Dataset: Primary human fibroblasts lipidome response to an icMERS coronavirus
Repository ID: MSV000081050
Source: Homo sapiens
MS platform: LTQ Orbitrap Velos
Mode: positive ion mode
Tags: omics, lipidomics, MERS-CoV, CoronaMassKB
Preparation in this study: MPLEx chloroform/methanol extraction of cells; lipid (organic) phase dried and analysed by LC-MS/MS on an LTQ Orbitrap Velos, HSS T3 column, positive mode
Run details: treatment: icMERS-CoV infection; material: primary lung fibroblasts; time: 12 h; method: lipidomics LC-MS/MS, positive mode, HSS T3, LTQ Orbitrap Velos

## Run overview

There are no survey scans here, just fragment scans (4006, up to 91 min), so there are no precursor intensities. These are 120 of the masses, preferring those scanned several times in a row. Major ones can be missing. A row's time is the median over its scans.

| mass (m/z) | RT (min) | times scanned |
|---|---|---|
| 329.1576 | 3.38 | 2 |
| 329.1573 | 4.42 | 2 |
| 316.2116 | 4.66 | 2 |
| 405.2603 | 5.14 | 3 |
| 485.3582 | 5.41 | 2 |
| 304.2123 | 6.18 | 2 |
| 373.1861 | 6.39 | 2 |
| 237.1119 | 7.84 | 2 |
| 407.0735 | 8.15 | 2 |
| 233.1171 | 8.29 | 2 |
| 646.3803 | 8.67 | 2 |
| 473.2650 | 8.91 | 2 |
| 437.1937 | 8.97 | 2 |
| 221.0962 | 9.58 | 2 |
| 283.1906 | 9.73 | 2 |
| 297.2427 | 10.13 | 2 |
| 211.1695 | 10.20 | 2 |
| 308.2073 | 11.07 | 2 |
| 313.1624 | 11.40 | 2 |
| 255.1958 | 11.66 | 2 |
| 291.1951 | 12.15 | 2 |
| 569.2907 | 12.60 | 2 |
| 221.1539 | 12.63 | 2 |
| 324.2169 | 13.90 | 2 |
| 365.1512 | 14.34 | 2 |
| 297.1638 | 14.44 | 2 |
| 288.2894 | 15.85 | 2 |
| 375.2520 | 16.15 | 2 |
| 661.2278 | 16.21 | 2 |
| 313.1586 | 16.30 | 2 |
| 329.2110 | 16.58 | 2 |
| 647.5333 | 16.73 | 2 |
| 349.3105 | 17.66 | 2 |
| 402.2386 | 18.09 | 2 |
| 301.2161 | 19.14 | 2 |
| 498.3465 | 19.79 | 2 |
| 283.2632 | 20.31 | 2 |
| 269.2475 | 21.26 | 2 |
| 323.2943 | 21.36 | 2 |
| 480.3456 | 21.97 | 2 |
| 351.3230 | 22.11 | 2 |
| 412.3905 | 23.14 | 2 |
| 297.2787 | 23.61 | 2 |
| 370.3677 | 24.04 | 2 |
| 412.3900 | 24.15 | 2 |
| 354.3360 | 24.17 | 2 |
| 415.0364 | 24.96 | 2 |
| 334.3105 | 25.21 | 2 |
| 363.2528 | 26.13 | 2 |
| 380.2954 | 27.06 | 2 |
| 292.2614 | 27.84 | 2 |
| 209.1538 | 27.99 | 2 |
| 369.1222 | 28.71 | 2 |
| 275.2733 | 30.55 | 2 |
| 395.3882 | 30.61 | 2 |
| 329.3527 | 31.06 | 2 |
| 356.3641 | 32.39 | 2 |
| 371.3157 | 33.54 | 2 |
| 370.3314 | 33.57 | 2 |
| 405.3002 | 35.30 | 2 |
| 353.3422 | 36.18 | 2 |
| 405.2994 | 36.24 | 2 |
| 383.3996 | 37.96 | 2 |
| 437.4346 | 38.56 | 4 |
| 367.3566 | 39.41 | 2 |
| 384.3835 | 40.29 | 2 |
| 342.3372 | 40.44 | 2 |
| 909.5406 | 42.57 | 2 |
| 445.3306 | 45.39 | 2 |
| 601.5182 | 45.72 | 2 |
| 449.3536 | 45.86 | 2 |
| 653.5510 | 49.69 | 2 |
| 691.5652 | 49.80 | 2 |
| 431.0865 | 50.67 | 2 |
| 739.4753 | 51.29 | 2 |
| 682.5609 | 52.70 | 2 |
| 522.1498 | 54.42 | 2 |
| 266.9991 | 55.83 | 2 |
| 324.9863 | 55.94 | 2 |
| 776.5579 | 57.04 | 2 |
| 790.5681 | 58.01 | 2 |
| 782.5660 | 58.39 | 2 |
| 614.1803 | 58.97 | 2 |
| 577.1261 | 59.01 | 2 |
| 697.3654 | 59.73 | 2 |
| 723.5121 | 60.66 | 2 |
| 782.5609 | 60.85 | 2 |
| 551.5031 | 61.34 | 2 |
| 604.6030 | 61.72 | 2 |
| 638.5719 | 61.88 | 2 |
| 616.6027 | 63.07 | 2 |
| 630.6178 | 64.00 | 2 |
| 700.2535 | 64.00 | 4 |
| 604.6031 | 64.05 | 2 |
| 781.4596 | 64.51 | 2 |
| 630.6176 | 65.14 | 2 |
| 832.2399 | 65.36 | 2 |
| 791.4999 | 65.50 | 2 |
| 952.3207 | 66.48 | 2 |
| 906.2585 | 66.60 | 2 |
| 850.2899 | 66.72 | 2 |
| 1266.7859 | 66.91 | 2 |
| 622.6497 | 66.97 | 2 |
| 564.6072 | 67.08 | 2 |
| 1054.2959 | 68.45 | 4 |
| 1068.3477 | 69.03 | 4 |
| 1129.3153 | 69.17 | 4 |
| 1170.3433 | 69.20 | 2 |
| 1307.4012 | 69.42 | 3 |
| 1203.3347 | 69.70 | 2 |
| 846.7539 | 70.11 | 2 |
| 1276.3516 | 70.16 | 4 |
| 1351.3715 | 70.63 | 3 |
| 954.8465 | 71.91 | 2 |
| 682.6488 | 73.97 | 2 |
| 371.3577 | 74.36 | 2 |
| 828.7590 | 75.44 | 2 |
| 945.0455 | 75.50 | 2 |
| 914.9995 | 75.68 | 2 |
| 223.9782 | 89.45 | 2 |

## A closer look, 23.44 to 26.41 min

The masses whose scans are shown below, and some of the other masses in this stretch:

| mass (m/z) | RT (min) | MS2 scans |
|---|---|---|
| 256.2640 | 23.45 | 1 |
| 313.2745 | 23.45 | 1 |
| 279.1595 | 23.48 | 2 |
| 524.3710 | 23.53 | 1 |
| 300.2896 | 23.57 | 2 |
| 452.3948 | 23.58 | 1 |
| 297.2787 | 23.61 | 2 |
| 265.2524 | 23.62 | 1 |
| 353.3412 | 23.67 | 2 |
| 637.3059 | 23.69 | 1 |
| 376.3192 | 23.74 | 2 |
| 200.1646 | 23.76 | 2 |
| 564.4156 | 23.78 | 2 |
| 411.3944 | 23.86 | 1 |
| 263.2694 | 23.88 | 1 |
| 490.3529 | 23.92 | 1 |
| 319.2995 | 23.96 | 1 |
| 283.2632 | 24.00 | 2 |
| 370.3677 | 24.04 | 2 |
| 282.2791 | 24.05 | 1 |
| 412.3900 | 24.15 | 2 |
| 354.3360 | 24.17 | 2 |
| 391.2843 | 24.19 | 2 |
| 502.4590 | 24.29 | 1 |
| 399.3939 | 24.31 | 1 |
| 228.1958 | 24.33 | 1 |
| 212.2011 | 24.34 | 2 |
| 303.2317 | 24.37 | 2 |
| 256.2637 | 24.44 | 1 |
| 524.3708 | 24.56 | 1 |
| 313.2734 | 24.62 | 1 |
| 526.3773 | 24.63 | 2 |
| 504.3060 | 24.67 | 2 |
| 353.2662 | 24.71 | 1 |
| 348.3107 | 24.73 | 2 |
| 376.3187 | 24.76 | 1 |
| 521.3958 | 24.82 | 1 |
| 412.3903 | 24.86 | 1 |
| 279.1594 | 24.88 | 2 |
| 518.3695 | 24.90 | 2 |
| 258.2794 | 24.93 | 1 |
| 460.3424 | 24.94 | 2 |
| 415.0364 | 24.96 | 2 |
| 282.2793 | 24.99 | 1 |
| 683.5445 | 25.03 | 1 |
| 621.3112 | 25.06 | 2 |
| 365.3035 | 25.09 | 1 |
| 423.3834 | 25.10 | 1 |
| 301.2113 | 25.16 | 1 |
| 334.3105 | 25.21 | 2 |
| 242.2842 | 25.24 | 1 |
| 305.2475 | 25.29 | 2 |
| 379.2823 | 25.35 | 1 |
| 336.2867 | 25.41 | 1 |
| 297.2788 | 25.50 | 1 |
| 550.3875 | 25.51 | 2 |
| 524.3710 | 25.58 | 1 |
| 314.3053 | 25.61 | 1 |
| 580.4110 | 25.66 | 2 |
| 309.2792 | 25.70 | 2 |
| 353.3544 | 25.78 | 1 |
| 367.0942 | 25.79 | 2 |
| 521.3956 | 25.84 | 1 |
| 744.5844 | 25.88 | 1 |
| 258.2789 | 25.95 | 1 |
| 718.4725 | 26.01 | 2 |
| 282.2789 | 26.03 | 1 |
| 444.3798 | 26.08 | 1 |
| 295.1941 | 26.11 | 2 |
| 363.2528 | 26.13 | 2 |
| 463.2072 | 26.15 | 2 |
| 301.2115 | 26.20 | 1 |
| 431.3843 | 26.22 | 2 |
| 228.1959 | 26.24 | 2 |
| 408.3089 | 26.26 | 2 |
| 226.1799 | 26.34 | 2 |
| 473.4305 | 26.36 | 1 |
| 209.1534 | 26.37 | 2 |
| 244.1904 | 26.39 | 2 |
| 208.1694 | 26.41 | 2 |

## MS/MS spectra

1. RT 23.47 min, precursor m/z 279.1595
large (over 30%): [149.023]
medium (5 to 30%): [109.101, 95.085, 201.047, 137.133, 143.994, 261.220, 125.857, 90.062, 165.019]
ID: Likely formula C16H22O4 ([M+H]+, ion C16H23O4+). Confidence 0.93. Class: Benzene and substituted derivatives. This scan alone may not settle the call.
Annotated peaks:
  95.085 C7H11+
  109.101 C8H13+
  137.133 C10H17+
  149.023 C8H5O3+

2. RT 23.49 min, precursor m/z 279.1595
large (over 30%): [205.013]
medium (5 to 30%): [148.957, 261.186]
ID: Best ion formula, uncertain: C16H23O4+. This scan alone may not settle the call. Some main peaks are unassigned, so the spectrum may be mixed.

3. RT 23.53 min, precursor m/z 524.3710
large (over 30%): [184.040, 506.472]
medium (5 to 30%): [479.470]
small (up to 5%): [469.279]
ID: The ion is C26H55NO7P+. Some main peaks are unassigned, so the spectrum may be mixed.

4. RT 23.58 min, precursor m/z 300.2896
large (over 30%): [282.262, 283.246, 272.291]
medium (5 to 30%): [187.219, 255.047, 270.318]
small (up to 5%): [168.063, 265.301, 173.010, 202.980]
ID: The ion is C18H38NO2+. Some main peaks are unassigned, so the spectrum may be mixed.

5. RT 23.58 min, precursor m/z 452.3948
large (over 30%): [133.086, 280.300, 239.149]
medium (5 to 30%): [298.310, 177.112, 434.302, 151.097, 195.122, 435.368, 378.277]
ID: [M+NH4]+ of C24H50O6; probably CCCCCCCCCCCCCCOCCOCCOCCOCCOCCO or a near isomer. Confidence 0.71. Class: Organooxygen compounds.
Annotated peaks:
  151.097 C6H15O4+
  195.122 C8H19O5+
  239.149 C10H23O6+
  435.368 C24H51O6+

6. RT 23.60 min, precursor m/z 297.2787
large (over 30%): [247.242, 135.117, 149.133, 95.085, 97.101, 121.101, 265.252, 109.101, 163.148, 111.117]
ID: Likely formula C19H36O2 ([M+H]+, ion C19H37O2+). Confidence 0.82. Class: Fatty Acyls.
Annotated peaks:
  95.085 C7H11+
  97.101 C7H13+
  109.101 C8H13+
  111.117 C8H15+
  121.101 C9H13+
  135.117 C10H15+
  149.133 C11H17+
  163.148 C12H19+
  247.242 C18H31+
  265.252 C18H33O+

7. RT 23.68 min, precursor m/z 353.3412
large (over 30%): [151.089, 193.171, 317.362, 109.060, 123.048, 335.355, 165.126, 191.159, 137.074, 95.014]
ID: The ion is C23H45O2+. This scan alone may not settle the call. Some main peaks are unassigned, so the spectrum may be mixed.

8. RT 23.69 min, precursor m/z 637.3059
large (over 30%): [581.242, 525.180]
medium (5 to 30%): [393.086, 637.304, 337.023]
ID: Precursor loses C4H8 to 581.242. Candidate ion formulas, none certain: C28H46N4NaO11+ 0.12.

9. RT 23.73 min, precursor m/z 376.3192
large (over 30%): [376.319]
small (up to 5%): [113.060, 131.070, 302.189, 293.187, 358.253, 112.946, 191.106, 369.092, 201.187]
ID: Best ion formula, uncertain: C22H43NNaO2+. This ion alone may not settle the call.

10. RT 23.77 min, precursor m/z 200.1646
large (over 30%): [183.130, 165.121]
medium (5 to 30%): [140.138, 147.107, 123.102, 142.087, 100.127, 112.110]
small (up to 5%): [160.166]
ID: The ion is C11H22NO2+. This scan alone may not settle the call. Some main peaks are unassigned, so the spectrum may be mixed.

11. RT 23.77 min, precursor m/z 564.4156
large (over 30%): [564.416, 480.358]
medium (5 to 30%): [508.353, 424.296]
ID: Best ion formula, uncertain: C35H54N3O3+. Confidence 0.52.
Annotated peaks:
  424.296 C26H38N3O2+
  480.358 C30H46N3O2+
  508.353 C31H46N3O3+
  564.416 C35H54N3O3+ (precursor)

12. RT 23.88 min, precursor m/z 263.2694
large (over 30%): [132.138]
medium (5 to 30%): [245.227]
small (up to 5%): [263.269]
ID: Best ion formula, uncertain: C14H35N2O2+. Confidence 0.74.
Annotated peaks:
  132.138 C7H18NO+
  263.269 C14H35N2O2+ (precursor)

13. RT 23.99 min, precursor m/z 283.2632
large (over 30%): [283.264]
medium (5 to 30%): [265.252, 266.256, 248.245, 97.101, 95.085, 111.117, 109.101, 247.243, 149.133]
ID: Likely formula C18H34O2 ([M+H]+, ion C18H35O2+). Confidence 0.75.
Annotated peaks:
  95.085 C7H11+
  97.101 C7H13+
  109.101 C8H13+
  111.117 C8H15+
  149.133 C11H17+
  247.243 C18H31+
  265.252 C18H33O+
  283.264 C18H35O2+ (precursor)

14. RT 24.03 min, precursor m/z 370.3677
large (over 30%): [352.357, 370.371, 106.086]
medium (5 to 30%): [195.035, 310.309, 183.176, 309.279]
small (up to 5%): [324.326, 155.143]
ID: Precursor loses H2O to 352.357. Candidate ion formulas, none certain: C23H48NO2+ 0.96. The first would be C23H47NO2 as [M+H]+. If C23H48NO2+: peaks explained: 352.357 C23H46NO+, 324.326 C21H42NO+, 310.309 C20H40NO+, 155.143 C10H19O+, 106.086 C4H12NO2+.

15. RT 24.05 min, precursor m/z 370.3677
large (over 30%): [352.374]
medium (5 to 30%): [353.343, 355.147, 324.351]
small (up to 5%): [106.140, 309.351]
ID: Best ion formula, uncertain: C23H48NO2+. Some main peaks are unassigned, so the spectrum may be mixed.

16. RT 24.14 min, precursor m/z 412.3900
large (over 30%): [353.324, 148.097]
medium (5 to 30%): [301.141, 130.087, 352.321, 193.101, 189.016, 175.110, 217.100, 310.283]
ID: By mass alone: 148.097 C6H14NO3+, 130.087 C6H12NO2+.

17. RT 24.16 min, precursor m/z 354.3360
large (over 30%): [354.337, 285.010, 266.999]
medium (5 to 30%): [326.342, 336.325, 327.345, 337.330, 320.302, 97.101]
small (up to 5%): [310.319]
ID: Best ion formula, uncertain: C22H44NO2+. This ion alone may not settle the call. Some main peaks are unassigned, so the spectrum may be mixed.

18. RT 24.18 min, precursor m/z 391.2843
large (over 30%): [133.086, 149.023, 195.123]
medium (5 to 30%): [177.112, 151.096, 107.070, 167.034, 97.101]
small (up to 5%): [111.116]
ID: Best ion formula, uncertain: C24H39O4+. Confidence 0.53.
Annotated peaks:
  97.101 C7H13+
  107.070 C4H11O3+
  111.116 C8H15+
  149.023 C8H5O3+
  151.096 C6H15O4+
  167.034 C8H7O4+

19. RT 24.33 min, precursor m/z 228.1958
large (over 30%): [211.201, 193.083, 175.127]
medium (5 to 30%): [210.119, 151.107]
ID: The ion is C13H26NO2+. Some main peaks are unassigned, so the spectrum may be mixed.

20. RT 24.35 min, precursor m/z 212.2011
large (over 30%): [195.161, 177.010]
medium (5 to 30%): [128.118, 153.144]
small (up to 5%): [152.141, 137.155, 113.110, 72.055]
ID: The ion is C13H26NO+.

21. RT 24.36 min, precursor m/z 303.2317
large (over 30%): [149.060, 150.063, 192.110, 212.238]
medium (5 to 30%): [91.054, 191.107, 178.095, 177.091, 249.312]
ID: Best ion formula, uncertain: C20H31O2+. Some main peaks are unassigned, so the spectrum may be mixed.

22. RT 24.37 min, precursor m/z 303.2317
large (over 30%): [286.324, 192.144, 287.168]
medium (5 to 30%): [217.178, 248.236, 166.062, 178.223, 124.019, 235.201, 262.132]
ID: The ion is C20H31O2+. This scan alone may not settle the call. Some main peaks are unassigned, so the spectrum may be mixed.

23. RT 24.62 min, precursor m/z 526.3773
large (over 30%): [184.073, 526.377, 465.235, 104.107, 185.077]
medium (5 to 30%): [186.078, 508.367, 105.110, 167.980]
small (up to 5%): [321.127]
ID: The ion is C26H55NO7P+. The selected precursor is its M+2 isotope peak.

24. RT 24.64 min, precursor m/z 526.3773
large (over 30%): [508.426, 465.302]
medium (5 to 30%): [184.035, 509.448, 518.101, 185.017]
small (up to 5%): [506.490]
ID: Best ion formula, uncertain: C26H55NO7P+. The selected precursor is its M+2 isotope peak.

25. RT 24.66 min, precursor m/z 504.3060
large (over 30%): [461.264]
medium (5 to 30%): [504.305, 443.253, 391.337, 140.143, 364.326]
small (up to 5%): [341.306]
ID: A weak lead: LPE 18:0, C23H48NO7P, [M+Na]+. Confidence 0.65.
Annotated peaks:
  140.143 C9H18N+
  341.306 C21H41O3+
  443.253 C21H41NaO6P+
  461.264 C21H43NaO7P+
  504.305 C23H48NNaO7P+ (precursor)

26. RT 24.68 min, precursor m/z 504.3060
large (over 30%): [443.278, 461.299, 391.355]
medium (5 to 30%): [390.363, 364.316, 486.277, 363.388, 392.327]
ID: A weak lead: LPE 18:0, C23H48NO7P, [M+Na]+. This scan alone may not settle the call. Confidence 0.61.
Annotated peaks:
  461.299 C22H47NaO6P+

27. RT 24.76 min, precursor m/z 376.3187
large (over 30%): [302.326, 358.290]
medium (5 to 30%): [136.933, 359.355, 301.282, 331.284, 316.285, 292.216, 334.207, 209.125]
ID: Best ion formula, uncertain: C22H43NNaO2+. This ion alone may not settle the call.

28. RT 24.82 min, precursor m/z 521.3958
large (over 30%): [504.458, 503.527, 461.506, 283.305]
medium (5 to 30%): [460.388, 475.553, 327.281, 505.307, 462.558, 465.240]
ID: Best ion formula, uncertain: C30H53N2O5+. This scan alone may not settle the call. Some main peaks are unassigned, so the spectrum may be mixed.

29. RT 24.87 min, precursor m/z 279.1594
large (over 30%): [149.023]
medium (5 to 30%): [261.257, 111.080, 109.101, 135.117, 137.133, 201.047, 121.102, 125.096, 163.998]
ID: Likely formula C16H22O4 ([M+H]+, ion C16H23O4+). Confidence 0.86. Class: Benzene and substituted derivatives.
Annotated peaks:
  109.101 C8H13+
  111.080 C7H11O+
  121.102 C9H13+
  125.096 C8H13O+
  135.117 C10H15+
  137.133 C10H17+
  149.023 C8H5O3+
Chance of each structure for C16H22O4 [M+H]+:
  0.18 Dibutyl phthalate, CCCCOC(=O)c1ccccc1C(=O)OCCCC
  0.82 not listed

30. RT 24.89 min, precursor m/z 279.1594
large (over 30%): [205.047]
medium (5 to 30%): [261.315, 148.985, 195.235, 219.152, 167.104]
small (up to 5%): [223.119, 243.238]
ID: The ion is C16H23O4+. This scan alone may not settle the call. Some main peaks are unassigned, so the spectrum may be mixed.

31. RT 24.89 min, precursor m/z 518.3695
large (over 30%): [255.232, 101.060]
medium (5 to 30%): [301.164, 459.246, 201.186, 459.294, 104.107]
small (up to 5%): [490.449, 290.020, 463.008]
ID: By mass alone: 104.107 C5H14NO+, 101.060 C5H9O2+. Candidate ion formulas, none certain: C27H52NO8+ 0.41.

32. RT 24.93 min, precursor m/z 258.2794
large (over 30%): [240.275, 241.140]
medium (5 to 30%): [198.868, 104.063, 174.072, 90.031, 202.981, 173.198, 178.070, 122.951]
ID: The ion is C16H36NO+. This scan alone may not settle the call. Some main peaks are unassigned, so the spectrum may be mixed.

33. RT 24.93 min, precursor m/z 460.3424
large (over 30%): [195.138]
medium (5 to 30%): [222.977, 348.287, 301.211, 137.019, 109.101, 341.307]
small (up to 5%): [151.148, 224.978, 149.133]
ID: Best ion formula, uncertain: C28H46NO4+. This scan alone may not settle the call. Confidence 0.83.
Annotated peaks:
  109.101 C8H13+
  151.148 C11H19+
  195.138 C12H19O2+
Chance of each structure for C28H42O4 [M+NH4]+:
  0.15 CC(C)(C)c1cc(OOc2cc(C(C)(C)C)c(O)c(C(C)(C)C)c2)cc(C(C)(C)C)c1O
  0.85 not listed

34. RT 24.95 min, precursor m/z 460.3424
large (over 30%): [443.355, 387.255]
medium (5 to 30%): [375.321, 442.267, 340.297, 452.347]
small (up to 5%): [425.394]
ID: Best ion formula, uncertain: C28H46NO4+. Some main peaks are unassigned, so the spectrum may be mixed.

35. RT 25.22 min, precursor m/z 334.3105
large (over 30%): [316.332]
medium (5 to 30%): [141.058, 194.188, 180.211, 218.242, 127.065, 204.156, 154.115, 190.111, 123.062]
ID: The ion is C22H40NO+. This scan alone may not settle the call. Some main peaks are unassigned, so the spectrum may be mixed.

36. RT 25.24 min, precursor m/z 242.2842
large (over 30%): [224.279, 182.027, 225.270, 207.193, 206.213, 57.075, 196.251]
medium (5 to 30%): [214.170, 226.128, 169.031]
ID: Best ion formula, uncertain: C16H36N+. Some main peaks are unassigned, so the spectrum may be mixed.

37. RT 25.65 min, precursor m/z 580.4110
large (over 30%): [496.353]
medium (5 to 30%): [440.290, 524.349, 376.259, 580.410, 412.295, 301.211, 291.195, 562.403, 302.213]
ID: Best ion formula, uncertain: C35H54N3O4+. Confidence 0.61.
Annotated peaks:
  291.195 C18H27O3+
  301.211 C15H29N2O4+
  376.259 C21H34N3O3+
  412.295 C25H38N3O2+
  440.290 C26H38N3O3+
  496.353 C30H46N3O3+
  524.349 C31H46N3O4+
  580.410 C35H54N3O4+ (precursor)

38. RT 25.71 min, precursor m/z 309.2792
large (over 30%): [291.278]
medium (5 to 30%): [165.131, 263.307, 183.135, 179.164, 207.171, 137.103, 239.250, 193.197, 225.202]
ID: The ion is C20H37O2+. This scan alone may not settle the call. Some main peaks are unassigned, so the spectrum may be mixed.

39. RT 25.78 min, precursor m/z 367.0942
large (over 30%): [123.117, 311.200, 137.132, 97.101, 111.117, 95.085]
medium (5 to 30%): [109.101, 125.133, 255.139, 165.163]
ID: By mass alone: 137.132 C10H17+, 125.133 C9H17+, 123.117 C9H15+, 111.117 C8H15+, 109.101 C8H13+, 97.101 C7H13+, 95.085 C7H11+.

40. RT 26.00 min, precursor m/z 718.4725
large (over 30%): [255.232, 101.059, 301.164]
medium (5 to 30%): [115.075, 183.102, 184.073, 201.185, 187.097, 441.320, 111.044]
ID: Likely formula C37H64O12 ([M+NH4]+, ion C37H68NO12+). Confidence 0.73.
Annotated peaks:
  101.059 C5H9O2+
  111.044 C6H7O2+
  115.075 C6H11O2+
  183.102 C10H15O3+
  187.097 C9H15O4+
  201.185 C12H25O2+
  255.232 C16H31O2+
  301.164 C15H25O6+
  441.320 C25H45O6+

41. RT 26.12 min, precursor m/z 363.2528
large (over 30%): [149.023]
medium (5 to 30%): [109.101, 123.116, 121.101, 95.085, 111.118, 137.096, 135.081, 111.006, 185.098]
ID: Tentatively Diheptyl phthalate, CCCCCCCOC(=O)c1ccccc1C(=O)OCCCCCCC or a related isomer (C22H34O4, [M+H]+). Confidence 0.52.
Annotated peaks:
  95.085 C7H11+
  109.101 C8H13+
  111.118 C8H15+
  121.101 C9H13+
  123.116 C9H15+
  135.081 C9H11O+
  137.096 C9H13O+
  149.023 C8H5O3+

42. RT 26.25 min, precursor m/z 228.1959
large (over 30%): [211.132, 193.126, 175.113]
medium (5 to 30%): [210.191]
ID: The ion is C13H26NO2+. This scan alone may not settle the call. Some main peaks are unassigned, so the spectrum may be mixed.

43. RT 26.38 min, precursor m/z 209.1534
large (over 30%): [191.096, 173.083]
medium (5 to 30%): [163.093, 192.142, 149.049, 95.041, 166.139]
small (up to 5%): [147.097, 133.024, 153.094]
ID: The ion is C13H21O2+. This scan alone may not settle the call. Some main peaks are unassigned, so the spectrum may be mixed.

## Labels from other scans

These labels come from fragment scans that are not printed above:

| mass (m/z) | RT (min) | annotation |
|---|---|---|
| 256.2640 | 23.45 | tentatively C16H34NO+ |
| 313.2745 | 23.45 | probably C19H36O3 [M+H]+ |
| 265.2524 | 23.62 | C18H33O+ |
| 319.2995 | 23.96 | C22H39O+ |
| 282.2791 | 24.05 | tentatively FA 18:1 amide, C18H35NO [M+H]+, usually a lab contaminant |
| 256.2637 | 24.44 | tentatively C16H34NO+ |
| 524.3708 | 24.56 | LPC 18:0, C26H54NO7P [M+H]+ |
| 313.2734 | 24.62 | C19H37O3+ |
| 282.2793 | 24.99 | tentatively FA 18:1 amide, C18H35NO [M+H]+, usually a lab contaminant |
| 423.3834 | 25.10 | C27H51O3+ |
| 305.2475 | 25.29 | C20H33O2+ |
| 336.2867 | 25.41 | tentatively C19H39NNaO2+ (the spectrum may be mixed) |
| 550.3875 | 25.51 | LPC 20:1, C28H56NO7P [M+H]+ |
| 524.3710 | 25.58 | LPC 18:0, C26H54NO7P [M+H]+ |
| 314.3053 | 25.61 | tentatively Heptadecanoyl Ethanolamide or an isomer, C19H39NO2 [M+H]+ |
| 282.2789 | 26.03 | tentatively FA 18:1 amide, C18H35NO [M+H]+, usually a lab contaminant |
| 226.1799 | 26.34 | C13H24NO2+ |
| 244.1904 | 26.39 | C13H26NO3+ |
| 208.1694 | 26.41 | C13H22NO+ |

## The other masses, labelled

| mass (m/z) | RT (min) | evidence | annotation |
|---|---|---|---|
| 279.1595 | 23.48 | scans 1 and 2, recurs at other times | probably C16H22O4 [M+H]+ (perhaps background, or a peak's tail) |
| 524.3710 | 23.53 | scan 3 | probably C26H55NO7P+ (the spectrum may be mixed) |
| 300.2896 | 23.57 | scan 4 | probably C18H38NO2+ (the spectrum may be mixed) |
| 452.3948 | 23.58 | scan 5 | likely CCCCCCCCCCCCCCOCCOCCOCCOCCOCCO or an isomer, C24H50O6 [M+NH4]+, usually a lab contaminant |
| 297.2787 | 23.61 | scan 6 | probably C19H36O2 [M+H]+ |
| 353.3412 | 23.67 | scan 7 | probably C23H45O2+ (the spectrum may be mixed) |
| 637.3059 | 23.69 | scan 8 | unknown |
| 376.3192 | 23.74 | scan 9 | tentatively C22H43NNaO2+ |
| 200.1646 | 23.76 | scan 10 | probably C11H22NO2+ (the spectrum may be mixed) |
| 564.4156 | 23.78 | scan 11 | tentatively C35H54N3O3+ |
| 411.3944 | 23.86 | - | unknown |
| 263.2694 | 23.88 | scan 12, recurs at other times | tentatively C14H35N2O2+ (perhaps background, or a peak's tail) |
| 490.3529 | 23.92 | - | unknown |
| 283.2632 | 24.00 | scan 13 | probably C18H34O2 [M+H]+ |
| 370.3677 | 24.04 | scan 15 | tentatively C23H48NO2+ (the spectrum may be mixed) |
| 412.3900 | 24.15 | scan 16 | unknown |
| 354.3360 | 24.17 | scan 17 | tentatively C22H44NO2+ (the spectrum may be mixed) |
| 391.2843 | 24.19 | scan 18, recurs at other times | tentatively C24H39O4+ (perhaps background, or a peak's tail) |
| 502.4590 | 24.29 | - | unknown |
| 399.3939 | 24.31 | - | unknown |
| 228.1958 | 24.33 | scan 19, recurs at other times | probably C13H26NO2+ (the spectrum may be mixed) (perhaps background, or a peak's tail) |
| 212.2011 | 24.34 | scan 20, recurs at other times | probably C13H26NO+ (perhaps background, or a peak's tail) |
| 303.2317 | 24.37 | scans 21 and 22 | tentatively C20H31O2+ (the spectrum may be mixed) |
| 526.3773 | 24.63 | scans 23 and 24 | perhaps an isotope peak of C26H55NO7P+ |
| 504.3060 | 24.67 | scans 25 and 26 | tentatively LPE 18:0, C23H48NO7P [M+Na]+ |
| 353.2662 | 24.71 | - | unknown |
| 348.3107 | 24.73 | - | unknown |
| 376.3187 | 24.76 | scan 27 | tentatively C22H43NNaO2+ |
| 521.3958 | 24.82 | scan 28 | tentatively C30H53N2O5+ (the spectrum may be mixed) |
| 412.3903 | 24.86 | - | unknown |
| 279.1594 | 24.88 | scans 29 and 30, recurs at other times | probably C16H22O4 [M+H]+ (perhaps background, or a peak's tail) |
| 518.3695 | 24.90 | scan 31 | unknown |
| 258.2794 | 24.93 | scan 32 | probably C16H36NO+ (the spectrum may be mixed) |
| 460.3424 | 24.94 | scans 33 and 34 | tentatively C28H46NO4+ |
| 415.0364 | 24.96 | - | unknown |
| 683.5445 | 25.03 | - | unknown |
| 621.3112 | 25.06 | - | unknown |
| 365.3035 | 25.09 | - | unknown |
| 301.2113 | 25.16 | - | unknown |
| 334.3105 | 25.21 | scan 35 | probably C22H40NO+ (the spectrum may be mixed) |
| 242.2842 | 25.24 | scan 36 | tentatively C16H36N+ (the spectrum may be mixed) |
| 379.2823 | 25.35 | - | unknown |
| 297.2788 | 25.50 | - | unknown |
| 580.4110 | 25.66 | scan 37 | tentatively C35H54N3O4+ |
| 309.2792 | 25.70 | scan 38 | probably C20H37O2+ (the spectrum may be mixed) |
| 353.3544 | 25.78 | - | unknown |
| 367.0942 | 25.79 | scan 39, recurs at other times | unknown (perhaps background, or a peak's tail) |
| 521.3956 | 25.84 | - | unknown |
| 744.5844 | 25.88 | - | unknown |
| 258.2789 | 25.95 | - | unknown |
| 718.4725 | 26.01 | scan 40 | probably C37H64O12 [M+NH4]+ |
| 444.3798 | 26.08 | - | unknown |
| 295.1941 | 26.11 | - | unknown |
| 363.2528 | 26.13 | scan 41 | tentatively Diheptyl phthalate or an isomer, C22H34O4 [M+H]+, usually a lab contaminant |
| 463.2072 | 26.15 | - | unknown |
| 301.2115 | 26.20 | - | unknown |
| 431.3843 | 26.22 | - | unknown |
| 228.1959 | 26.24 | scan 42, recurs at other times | probably C13H26NO2+ (the spectrum may be mixed) (perhaps background, or a peak's tail) |
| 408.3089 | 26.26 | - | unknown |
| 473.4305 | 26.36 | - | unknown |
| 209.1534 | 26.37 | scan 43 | probably C13H21O2+ (the spectrum may be mixed) |